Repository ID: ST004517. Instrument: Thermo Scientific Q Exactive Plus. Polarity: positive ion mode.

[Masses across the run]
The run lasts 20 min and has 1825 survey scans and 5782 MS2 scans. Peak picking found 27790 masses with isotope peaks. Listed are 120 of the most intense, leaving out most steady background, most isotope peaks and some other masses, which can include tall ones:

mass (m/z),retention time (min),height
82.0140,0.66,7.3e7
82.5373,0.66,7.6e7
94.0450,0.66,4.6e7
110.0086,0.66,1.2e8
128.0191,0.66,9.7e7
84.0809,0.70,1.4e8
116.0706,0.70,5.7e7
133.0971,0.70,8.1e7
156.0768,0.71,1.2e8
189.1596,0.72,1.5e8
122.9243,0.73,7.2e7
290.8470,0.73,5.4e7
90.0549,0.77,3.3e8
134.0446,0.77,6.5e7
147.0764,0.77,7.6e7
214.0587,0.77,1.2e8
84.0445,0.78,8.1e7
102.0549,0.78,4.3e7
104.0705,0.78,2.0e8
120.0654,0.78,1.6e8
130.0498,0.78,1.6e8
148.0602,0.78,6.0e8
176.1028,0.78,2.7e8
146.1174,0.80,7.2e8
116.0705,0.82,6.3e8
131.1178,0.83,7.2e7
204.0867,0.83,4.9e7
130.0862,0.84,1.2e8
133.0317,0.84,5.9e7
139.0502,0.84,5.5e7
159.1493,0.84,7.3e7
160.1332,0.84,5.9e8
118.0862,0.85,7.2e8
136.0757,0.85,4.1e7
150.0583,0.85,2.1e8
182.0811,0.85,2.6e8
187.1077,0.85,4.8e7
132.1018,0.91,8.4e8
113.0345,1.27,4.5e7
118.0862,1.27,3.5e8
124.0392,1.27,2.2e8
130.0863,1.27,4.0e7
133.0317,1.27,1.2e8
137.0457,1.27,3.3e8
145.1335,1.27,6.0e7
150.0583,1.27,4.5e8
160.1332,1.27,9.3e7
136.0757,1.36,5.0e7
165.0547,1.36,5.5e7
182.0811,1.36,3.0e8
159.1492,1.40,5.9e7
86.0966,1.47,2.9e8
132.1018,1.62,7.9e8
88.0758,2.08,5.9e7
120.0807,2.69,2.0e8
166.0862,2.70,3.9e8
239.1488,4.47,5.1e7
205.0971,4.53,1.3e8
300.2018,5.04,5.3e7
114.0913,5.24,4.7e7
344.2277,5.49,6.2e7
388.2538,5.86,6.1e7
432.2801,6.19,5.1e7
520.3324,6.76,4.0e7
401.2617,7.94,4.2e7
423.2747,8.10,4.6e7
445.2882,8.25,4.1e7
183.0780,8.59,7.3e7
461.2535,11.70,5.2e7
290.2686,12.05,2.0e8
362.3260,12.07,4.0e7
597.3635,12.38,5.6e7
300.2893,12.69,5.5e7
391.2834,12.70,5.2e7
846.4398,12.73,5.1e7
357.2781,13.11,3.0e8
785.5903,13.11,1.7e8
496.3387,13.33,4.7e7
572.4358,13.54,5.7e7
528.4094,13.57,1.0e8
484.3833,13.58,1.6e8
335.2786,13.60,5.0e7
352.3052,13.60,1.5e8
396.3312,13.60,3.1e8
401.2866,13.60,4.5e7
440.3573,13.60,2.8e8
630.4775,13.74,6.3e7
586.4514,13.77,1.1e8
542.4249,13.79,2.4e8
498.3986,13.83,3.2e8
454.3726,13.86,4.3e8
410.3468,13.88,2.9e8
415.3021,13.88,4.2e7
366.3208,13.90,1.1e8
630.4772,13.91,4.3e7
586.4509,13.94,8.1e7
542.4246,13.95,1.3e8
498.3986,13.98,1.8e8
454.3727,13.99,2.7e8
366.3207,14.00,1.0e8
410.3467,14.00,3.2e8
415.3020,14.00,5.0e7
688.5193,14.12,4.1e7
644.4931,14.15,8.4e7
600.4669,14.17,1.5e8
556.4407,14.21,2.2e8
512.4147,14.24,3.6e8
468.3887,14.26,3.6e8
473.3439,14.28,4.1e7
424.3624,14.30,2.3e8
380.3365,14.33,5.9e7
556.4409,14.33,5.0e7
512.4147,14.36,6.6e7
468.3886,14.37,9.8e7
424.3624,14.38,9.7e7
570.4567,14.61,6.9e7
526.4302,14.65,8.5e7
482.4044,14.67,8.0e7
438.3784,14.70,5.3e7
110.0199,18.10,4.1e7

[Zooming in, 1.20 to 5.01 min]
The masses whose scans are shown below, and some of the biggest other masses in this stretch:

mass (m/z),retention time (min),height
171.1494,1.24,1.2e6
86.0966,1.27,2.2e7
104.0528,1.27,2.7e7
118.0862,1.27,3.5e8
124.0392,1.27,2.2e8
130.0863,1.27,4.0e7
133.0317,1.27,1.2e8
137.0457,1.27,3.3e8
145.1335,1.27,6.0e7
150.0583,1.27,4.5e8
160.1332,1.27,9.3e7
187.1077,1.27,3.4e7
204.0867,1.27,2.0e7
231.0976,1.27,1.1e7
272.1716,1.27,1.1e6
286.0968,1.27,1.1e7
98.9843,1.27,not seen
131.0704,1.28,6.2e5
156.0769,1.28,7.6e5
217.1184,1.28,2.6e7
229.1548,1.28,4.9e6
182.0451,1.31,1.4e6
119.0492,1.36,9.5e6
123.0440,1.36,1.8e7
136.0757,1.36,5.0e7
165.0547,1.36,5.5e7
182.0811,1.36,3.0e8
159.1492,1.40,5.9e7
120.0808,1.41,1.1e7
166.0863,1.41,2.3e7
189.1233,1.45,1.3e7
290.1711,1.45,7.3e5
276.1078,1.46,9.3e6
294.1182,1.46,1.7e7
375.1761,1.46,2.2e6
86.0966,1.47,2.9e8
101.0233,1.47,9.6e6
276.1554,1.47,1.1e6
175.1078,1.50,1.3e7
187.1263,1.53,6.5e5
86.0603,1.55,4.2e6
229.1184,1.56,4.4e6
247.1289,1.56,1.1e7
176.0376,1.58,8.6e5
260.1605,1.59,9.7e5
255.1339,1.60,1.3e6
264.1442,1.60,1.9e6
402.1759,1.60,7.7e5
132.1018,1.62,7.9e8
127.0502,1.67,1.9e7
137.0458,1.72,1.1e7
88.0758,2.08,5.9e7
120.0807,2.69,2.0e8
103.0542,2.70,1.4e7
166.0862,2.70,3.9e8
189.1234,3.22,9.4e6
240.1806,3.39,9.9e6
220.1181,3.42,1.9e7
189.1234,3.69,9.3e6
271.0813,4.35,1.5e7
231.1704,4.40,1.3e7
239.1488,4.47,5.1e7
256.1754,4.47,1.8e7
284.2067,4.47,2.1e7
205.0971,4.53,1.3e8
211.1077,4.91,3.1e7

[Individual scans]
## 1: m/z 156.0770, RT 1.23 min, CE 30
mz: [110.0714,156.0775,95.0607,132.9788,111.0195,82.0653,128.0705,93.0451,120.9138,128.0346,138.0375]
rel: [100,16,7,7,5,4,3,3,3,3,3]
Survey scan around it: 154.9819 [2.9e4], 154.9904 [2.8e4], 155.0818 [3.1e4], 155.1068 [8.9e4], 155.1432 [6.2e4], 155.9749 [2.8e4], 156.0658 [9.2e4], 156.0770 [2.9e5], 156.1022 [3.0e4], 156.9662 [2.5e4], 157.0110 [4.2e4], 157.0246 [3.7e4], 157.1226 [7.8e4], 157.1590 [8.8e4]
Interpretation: Precursor loses CH2O2 to 110.0714. Likely histidine, NC(Cc1c[nH]cn1)C(=O)O (C6H9N3O2, [M+H]+). Class: Carboxylic acids and derivatives.
Chance of each structure for C6H9N3O2 [M+H]+: 0.88 histidine, NC(Cc1c[nH]cn1)C(=O)O; 0.12 none of these

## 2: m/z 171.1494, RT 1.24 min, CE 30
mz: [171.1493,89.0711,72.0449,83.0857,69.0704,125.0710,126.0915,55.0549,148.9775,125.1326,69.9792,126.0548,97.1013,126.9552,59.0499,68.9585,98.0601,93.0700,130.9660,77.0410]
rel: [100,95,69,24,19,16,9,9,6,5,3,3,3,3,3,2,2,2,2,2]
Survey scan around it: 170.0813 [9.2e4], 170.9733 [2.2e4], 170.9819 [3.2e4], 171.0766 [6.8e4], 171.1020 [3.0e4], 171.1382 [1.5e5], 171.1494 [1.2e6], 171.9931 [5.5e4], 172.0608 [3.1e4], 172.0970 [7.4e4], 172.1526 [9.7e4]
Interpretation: [M+H]+ of C9H18N2O; best candidate, uncertain: 3-Cyclohexyl-1,1-dimethylurea, CN(C)C(=O)NC1CCCCC1.
Chance of each structure for C9H18N2O [M+H]+: 0.54 3-Cyclohexyl-1,1-dimethylurea, CN(C)C(=O)NC1CCCCC1; 0.46 none of these

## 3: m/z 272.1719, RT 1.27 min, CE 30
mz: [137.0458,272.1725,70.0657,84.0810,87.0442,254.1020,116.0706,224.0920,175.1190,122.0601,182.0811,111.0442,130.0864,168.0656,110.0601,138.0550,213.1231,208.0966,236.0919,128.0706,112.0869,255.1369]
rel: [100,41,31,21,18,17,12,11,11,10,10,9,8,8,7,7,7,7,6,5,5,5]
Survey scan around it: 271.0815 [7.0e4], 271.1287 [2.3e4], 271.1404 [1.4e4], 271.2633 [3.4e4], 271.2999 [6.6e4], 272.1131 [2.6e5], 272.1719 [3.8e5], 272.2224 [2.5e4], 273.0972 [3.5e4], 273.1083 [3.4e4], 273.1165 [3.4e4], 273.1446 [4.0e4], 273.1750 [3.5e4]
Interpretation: Likely formula C11H21N5O3 ([M+H]+, ion C11H22N5O3+). Class: Carboxylic acids and derivatives. A better scan would help confirm this. The spectrum may be mixed.
Chance of each structure for C11H21N5O3 [M+H]+: 0.21 NC(N)=NCCCC(N)C(=O)N1CCCC1C(=O)O; 0.09 Prolylarginine, N=C(N)NCCCC(NC(=O)C1CCCN1)C(=O)O; 0.70 none of these

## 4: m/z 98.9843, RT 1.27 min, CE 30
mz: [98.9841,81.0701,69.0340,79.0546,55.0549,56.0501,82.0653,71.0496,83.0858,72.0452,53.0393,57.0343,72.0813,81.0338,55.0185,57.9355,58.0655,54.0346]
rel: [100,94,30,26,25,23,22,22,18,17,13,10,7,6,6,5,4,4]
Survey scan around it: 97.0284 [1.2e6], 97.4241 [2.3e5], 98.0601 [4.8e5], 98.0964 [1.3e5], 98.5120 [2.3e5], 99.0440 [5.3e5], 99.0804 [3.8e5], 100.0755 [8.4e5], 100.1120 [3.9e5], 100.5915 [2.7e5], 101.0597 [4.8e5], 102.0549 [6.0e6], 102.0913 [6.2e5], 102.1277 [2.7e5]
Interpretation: No formula scored well. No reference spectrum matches.

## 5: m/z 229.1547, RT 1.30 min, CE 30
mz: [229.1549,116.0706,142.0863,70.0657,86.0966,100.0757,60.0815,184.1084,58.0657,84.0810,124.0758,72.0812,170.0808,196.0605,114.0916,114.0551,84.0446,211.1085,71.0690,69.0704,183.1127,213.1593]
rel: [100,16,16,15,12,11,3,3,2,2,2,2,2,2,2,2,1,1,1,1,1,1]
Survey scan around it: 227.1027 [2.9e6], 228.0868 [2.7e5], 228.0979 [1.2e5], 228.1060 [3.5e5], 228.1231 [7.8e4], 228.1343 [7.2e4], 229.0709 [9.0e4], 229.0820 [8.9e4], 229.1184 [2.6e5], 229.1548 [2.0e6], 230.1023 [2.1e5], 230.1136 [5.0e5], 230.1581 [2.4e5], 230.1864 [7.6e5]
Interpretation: Precursor loses C3H9N to 170.0808. [M]+ of C11H21N2O3; best candidate, uncertain: Tmap, CC(C(=O)N1CCCC1C(=O)[O-])[N+](C)(C)C.
Chance of each structure for C11H20N2O3 [M]+: 0.62 Tmap, CC(C(=O)N1CCCC1C(=O)[O-])[N+](C)(C)C; 0.38 none of these

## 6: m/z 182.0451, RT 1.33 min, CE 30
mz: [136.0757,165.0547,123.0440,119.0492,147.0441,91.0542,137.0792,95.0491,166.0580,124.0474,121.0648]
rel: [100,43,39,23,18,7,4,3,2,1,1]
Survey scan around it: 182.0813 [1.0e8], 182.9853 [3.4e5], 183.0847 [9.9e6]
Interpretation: Tentative composition C8H8NO4+. This ion alone may not settle the call. Some main peaks are unassigned, so the spectrum may be mixed. The spectrum may be mixed.

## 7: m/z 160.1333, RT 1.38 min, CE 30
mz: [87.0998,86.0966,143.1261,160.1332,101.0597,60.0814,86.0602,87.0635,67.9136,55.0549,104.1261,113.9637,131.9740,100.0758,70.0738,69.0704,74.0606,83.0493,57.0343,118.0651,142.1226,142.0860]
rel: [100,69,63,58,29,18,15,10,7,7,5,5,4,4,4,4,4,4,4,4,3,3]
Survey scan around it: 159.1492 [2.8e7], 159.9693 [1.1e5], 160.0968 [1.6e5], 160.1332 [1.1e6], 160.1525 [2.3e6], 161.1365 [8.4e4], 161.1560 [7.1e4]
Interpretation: Tentative composition C8H18NO2+. The spectrum may be mixed.

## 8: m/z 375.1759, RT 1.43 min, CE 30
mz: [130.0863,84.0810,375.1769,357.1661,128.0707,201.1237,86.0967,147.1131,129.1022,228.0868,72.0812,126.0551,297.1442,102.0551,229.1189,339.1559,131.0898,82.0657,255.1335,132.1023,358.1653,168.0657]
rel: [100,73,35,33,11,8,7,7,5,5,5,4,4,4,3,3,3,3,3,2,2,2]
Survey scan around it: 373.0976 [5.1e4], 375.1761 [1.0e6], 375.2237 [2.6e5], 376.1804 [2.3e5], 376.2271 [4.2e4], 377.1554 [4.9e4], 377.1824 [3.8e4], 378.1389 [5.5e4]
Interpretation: Precursor loses H2O to 357.1661. Tentative composition C16H27N2O8+.

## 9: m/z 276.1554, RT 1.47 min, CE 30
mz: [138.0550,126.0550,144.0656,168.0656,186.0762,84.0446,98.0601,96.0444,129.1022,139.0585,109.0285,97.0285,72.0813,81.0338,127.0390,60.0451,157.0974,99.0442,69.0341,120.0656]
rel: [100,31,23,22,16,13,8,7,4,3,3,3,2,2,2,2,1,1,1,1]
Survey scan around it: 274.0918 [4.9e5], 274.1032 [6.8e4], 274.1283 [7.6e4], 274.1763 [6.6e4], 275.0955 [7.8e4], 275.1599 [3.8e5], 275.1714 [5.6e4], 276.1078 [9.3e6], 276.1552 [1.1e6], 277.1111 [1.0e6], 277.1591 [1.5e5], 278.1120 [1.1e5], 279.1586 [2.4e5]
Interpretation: Likely formula C11H21N3O5 ([M+H]+, ion C11H22N3O5+). A better scan would help confirm this. The spectrum may be mixed.

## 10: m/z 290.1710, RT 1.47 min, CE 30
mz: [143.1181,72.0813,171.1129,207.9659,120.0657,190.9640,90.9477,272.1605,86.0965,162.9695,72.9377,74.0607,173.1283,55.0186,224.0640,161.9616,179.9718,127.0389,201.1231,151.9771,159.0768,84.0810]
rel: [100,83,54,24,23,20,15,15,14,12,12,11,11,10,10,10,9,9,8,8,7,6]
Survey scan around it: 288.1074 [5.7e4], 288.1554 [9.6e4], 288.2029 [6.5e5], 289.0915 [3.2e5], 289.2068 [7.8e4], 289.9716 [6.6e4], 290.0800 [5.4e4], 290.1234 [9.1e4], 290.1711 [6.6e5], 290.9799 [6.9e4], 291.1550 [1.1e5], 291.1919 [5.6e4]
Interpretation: Precursor loses H2O to 272.1605. [M+H]+ of C12H23N3O5; a weak lead is Val-Ala-Thr, CC(NC(=O)C(N)C(C)C)C(=O)NC(C(=O)O)C(C)O or something close to it.

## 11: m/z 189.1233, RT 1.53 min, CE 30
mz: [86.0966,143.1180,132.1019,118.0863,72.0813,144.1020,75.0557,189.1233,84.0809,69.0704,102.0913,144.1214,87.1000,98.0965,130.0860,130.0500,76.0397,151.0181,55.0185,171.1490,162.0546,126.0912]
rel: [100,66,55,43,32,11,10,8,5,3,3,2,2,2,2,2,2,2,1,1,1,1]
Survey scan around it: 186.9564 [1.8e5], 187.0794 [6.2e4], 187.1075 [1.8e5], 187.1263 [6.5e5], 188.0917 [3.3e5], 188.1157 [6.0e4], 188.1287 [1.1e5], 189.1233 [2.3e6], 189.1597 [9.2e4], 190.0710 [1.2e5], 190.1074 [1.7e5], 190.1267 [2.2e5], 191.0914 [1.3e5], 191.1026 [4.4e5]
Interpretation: [M+H]+, C8H16N2O3, CCC(C)C(NC(=O)CN)C(=O)O, Gly-Ile [level 2] Isomers are not excluded.

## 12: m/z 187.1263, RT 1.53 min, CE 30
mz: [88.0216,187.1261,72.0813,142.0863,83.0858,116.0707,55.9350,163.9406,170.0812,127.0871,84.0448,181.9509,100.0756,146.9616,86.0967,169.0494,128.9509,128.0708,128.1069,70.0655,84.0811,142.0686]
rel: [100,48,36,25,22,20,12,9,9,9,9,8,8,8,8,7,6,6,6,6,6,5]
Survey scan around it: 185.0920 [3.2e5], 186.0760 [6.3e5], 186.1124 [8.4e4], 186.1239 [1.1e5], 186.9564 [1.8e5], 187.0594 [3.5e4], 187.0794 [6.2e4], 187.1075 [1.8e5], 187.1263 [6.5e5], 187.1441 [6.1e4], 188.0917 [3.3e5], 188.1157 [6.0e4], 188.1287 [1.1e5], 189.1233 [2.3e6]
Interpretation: Likely formula C9H18N2S ([M+H]+, ion C9H19N2S+). A better scan would help confirm this.
Chance of each structure for C9H18N2S [M+H]+: 0.32 3-cyclohexyl-1,1-dimethylthiourea, CN(C)C(=S)NC1CCCCC1; 0.68 none of these

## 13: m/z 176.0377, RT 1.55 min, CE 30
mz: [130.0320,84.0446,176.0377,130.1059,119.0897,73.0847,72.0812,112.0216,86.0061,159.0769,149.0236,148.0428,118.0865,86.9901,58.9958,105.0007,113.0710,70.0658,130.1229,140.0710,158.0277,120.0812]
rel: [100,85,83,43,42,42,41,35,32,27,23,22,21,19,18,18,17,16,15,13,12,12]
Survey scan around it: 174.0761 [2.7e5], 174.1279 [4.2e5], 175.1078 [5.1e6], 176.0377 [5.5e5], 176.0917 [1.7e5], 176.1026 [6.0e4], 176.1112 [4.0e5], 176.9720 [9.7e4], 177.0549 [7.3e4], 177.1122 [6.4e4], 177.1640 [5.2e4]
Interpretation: Ion formula C6H10NO3S+; adduct and structure open. Class: Carboxylic acids and derivatives.
Chance of each structure: 0.12 2-acetyl-1,3-thiazolidine-4-carboxylic acid, CC(=O)C1NC(C(=O)O)CS1 as [M+H]+; 0.03 Lactoylcysteine, CC(O)C(=O)NC(CS)C(=O)O as [M+H-H2O]+; 0.85 none of these

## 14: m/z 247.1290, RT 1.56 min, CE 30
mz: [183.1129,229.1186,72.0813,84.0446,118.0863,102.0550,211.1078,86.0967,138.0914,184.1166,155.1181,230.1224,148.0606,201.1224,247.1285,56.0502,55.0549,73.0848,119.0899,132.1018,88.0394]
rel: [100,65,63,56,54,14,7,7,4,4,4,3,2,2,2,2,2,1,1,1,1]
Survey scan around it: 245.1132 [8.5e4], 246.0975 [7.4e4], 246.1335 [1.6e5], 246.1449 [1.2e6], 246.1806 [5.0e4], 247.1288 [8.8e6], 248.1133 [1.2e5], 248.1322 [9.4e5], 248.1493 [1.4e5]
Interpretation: Precursor loses H2O to 229.1186, CH2O2 + H2O to 183.1129, C5H7NO3 to 118.0863. [M+H]+ of C10H18N2O5; a weak lead is H-glu-val-oh, CC(C)C(NC(=O)C(N)CCC(=O)O)C(=O)O or something close to it. Class: Carboxylic acids and derivatives.

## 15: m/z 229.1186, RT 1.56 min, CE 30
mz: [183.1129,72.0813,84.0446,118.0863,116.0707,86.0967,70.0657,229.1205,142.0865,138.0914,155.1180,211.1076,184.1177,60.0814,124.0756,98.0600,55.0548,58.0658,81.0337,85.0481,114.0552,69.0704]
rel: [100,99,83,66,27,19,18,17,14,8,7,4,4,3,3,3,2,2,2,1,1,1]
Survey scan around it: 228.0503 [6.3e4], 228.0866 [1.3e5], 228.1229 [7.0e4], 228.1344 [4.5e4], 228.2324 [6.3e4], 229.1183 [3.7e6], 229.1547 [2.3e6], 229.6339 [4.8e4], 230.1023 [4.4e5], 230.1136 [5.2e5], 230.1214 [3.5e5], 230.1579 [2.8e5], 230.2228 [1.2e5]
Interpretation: Appears at about the same time as scan 14, and together they fit one molecule, C10H18N2O5, as [M+H]+ there and [M+H-H2O]+ here. So this ion is probably C10H17N2O4+.

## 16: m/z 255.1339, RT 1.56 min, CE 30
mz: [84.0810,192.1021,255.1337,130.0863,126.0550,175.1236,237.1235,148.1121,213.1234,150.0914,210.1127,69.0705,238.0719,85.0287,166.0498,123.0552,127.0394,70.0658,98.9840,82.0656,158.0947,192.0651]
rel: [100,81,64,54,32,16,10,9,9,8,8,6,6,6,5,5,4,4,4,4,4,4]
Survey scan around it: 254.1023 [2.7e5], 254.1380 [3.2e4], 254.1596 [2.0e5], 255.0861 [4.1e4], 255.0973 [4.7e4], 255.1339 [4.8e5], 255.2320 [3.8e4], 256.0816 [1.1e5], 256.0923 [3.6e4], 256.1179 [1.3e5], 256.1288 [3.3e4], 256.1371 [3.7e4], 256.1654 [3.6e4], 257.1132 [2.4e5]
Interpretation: Likely formula C12H18N2O4 ([M+H]+, ion C12H19N2O4+). Class: Carboxylic acids and derivatives.
Chance of each structure for C12H18N2O4 [M+H]+: 0.13 Pyridosine, Cc1cc(=O)c(O)cn1CCCCC(N)C(=O)O; 0.03 6-(2-acetyl-3-hydroxypyrrol-1-yl)-2-aminohexanoic acid, CC(=O)c1c(O)ccn1CCCCC(N)C(=O)O; 0.84 none of these

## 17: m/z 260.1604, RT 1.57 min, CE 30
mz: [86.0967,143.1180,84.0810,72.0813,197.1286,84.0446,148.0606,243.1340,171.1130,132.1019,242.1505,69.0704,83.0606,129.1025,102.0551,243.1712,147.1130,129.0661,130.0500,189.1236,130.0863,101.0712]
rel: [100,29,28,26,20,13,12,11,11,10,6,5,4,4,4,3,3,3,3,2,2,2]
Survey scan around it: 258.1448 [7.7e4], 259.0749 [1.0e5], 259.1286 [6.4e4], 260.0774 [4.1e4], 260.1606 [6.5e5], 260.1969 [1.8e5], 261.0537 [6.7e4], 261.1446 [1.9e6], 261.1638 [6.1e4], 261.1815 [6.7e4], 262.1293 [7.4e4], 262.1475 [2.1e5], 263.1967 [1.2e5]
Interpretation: Level 3: related to the [M+H]+ ion of Gly-Ile, CCC(C)C(NC(=O)CN)C(=O)O, with +C3H5NO (+71.0371 Da). So [M+H]+ of C11H21N3O4. The scaffold is a hypothesis.

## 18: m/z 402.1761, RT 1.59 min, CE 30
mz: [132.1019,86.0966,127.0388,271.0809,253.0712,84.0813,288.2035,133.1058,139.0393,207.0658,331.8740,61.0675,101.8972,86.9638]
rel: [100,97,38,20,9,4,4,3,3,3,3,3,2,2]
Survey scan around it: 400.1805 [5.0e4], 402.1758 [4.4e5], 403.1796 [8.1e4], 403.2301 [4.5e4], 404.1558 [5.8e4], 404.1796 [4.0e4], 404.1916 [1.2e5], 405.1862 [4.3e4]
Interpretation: Precursor ion composition C18H28NO9+; no structure assigned.

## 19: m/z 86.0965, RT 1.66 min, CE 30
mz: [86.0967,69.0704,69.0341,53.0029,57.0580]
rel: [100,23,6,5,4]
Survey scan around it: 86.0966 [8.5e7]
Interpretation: Precursor loses NH3 to 69.0704. Likely formula C5H11N ([M+H]+, ion C5H12N+).
Chance of each structure for C5H11N [M+H]+: 0.22 Piperidine, C1CCNCC1; 0.14 pentan-2-imine, CCCC(C)=N; 0.05 2-methylbutan-1-imine, CCC(C)C=N; 0.03 2-Methylpyrrolidine, CC1CCCN1; 0.56 none of these

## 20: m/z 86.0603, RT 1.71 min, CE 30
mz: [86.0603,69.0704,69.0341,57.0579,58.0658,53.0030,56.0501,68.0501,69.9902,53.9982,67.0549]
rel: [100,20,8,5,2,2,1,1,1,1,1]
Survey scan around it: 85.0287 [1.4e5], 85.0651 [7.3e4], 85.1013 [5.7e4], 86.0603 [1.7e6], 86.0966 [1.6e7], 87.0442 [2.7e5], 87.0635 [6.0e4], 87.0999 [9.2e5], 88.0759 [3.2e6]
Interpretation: Precursor loses NH3 to 69.0341. Likely formula C4H7NO ([M+H]+, ion C4H8NO+). The spectrum may be mixed.

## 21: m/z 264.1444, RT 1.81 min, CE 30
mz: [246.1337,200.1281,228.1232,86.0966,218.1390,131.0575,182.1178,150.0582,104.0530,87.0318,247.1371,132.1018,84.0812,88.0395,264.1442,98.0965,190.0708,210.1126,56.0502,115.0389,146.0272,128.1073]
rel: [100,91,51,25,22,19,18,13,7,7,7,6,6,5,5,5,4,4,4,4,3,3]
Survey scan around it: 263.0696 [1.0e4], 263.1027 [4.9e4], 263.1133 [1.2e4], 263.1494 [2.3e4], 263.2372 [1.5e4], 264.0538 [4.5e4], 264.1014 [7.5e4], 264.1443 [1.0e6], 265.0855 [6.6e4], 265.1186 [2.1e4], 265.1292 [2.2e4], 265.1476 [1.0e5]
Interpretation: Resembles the [M+H]+ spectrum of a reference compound (CC(C)CC(NC(C=O)C(O)C(O)C(O)CO)C(=O)O, m/z 294.1547); the precursor differs by -CH2O. Formula C11H21NO6, [M+H]+. Treat the relationship as a lead only.

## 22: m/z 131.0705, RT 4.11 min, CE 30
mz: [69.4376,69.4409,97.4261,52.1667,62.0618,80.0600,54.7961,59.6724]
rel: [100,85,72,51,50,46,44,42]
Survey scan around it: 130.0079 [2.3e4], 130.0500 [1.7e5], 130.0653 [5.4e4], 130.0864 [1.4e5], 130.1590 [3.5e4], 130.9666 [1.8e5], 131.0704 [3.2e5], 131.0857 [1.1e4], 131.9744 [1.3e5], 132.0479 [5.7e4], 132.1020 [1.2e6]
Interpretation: Tentative composition C6H11O3+. A better scan would help confirm this. Some main peaks are unassigned, so the spectrum may be mixed.

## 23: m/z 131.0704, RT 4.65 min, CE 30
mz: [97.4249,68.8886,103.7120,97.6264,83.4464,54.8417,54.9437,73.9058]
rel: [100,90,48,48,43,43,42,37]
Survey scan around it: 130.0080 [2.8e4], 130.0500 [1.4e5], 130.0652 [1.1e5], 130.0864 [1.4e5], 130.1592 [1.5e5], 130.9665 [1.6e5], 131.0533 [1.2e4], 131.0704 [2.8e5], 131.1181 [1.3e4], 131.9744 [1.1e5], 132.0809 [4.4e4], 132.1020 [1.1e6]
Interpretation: Tentative composition C6H11O3+. Some main peaks are unassigned, so the spectrum may be mixed.

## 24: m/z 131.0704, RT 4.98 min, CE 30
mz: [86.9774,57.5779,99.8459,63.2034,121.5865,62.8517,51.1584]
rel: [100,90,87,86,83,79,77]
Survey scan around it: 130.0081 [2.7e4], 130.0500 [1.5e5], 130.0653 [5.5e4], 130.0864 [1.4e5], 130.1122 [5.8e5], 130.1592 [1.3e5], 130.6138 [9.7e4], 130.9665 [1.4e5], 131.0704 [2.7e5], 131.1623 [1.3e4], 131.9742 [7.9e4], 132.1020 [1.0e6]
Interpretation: Tentative composition C6H11O3+. A better scan would help confirm this. Some main peaks are unassigned, so the spectrum may be mixed. The spectrum may be mixed.

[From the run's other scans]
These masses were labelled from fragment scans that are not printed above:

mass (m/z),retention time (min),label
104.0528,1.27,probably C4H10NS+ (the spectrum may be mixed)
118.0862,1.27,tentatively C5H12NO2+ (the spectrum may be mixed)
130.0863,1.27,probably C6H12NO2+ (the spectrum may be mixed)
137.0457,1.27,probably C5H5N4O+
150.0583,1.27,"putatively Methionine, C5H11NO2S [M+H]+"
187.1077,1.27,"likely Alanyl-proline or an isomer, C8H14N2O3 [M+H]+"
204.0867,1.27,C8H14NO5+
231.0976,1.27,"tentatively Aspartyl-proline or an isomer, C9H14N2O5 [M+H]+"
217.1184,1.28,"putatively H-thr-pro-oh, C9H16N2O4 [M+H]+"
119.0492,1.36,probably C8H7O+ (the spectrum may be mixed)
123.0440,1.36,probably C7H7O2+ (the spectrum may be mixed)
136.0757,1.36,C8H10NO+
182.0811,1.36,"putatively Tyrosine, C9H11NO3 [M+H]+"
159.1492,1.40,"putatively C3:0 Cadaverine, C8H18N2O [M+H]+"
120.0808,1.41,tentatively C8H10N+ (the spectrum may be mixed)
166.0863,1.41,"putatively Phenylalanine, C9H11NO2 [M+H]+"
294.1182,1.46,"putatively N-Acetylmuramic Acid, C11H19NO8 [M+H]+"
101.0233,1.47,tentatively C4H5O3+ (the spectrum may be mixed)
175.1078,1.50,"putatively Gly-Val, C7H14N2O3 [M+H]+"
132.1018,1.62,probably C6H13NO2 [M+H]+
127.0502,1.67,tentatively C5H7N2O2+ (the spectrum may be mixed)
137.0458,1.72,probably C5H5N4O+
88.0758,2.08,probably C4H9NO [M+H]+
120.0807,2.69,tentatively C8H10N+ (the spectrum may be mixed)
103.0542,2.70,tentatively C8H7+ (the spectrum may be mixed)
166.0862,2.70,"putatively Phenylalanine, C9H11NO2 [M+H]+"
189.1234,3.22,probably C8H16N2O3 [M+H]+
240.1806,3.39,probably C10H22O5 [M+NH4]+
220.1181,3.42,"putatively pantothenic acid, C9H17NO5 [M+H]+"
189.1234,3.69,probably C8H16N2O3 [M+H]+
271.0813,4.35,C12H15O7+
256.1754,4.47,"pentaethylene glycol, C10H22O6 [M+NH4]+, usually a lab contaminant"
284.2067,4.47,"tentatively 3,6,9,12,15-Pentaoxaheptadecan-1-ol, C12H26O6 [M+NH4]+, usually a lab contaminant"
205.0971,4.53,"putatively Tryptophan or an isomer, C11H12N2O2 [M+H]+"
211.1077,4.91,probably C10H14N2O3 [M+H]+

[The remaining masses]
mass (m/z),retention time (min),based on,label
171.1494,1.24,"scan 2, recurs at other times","tentatively 3-Cyclohexyl-1,1-dimethylurea, C9H18N2O [M+H]+ (perhaps background, or a peak's tail)"
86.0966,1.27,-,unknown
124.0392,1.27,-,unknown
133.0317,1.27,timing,probably [M+H-NH3]+ of the molecule that gives 150.0583 (putatively Methionine)
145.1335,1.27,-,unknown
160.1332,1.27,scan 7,tentatively C8H18NO2+ (the spectrum may be mixed)
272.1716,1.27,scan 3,probably C11H21N5O3 [M+H]+ (the spectrum may be mixed)
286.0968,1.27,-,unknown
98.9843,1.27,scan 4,unknown
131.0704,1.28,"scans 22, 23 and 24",tentatively C6H11O3+ (the spectrum may be mixed)
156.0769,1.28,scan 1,"likely histidine, C6H9N3O2 [M+H]+"
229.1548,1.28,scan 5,"tentatively Tmap, C11H21N2O3 [M]+"
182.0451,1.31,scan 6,tentatively C8H8NO4+ (the spectrum may be mixed)
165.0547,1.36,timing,probably [M+H-NH3]+ of the molecule that gives 182.0811 (putatively Tyrosine)
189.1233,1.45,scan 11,"putatively Gly-Ile or an isomer, C8H16N2O3 [M+H]+"
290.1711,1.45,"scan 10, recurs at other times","tentatively Val-Ala-Thr or an isomer, C12H23N3O5 [M+H]+ (perhaps background, or a peak's tail)"
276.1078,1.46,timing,probably [M+H-H2O]+ of the molecule that gives 294.1182 (putatively N-Acetylmuramic Acid)
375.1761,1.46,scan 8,tentatively C16H27N2O8+
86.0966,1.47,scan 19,probably C5H11N [M+H]+
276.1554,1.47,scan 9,probably C11H21N3O5 [M+H]+ (the spectrum may be mixed)
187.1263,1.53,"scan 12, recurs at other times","probably C9H18N2S [M+H]+ (perhaps background, or a peak's tail)"
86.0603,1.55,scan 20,probably C4H7NO [M+H]+ (the spectrum may be mixed)
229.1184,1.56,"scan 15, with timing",probably [M+H-H2O]+ of the molecule that gives 247.1289 (tentatively H-glu-val-oh or an isomer)
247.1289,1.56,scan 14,"tentatively H-glu-val-oh or an isomer, C10H18N2O5 [M+H]+"
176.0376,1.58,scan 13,C6H10NO3S+
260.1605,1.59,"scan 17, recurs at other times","probably C11H21N3O4 [M+H]+ (perhaps background, or a peak's tail)"
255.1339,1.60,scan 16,probably C12H18N2O4 [M+H]+
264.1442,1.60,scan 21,probably C11H21NO6 [M+H]+
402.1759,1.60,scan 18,C18H28NO9+
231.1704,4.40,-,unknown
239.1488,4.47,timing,"probably [M+H]+ of the molecule that gives 256.1754 (pentaethylene glycol), usually a lab contaminant"

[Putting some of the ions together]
- At 1.27 min, 2 masses probably come from one molecule, putatively Methionine (C5H11NO2S): 150.0583 [M+H]+ and 133.0317 [M+H-NH3]+.
- At 1.36 min, 2 masses probably come from one molecule, putatively Tyrosine (C9H11NO3): 182.0811 [M+H]+ and 165.0547 [M+H-NH3]+.
- At 1.46 min, 2 masses probably come from one molecule, putatively N-Acetylmuramic Acid (C11H19NO8): 294.1182 [M+H]+ and 276.1078 [M+H-H2O]+.
- At 1.56 min, 2 masses probably come from one molecule, tentatively H-glu-val-oh or an isomer (C10H18N2O5): 247.1289 [M+H]+ and 229.1184 [M+H-H2O]+.
- At 4.47 min, 2 masses probably come from one molecule, pentaethylene glycol (C10H22O6), usually a lab contaminant: 256.1754 [M+NH4]+ and 239.1488 [M+H]+.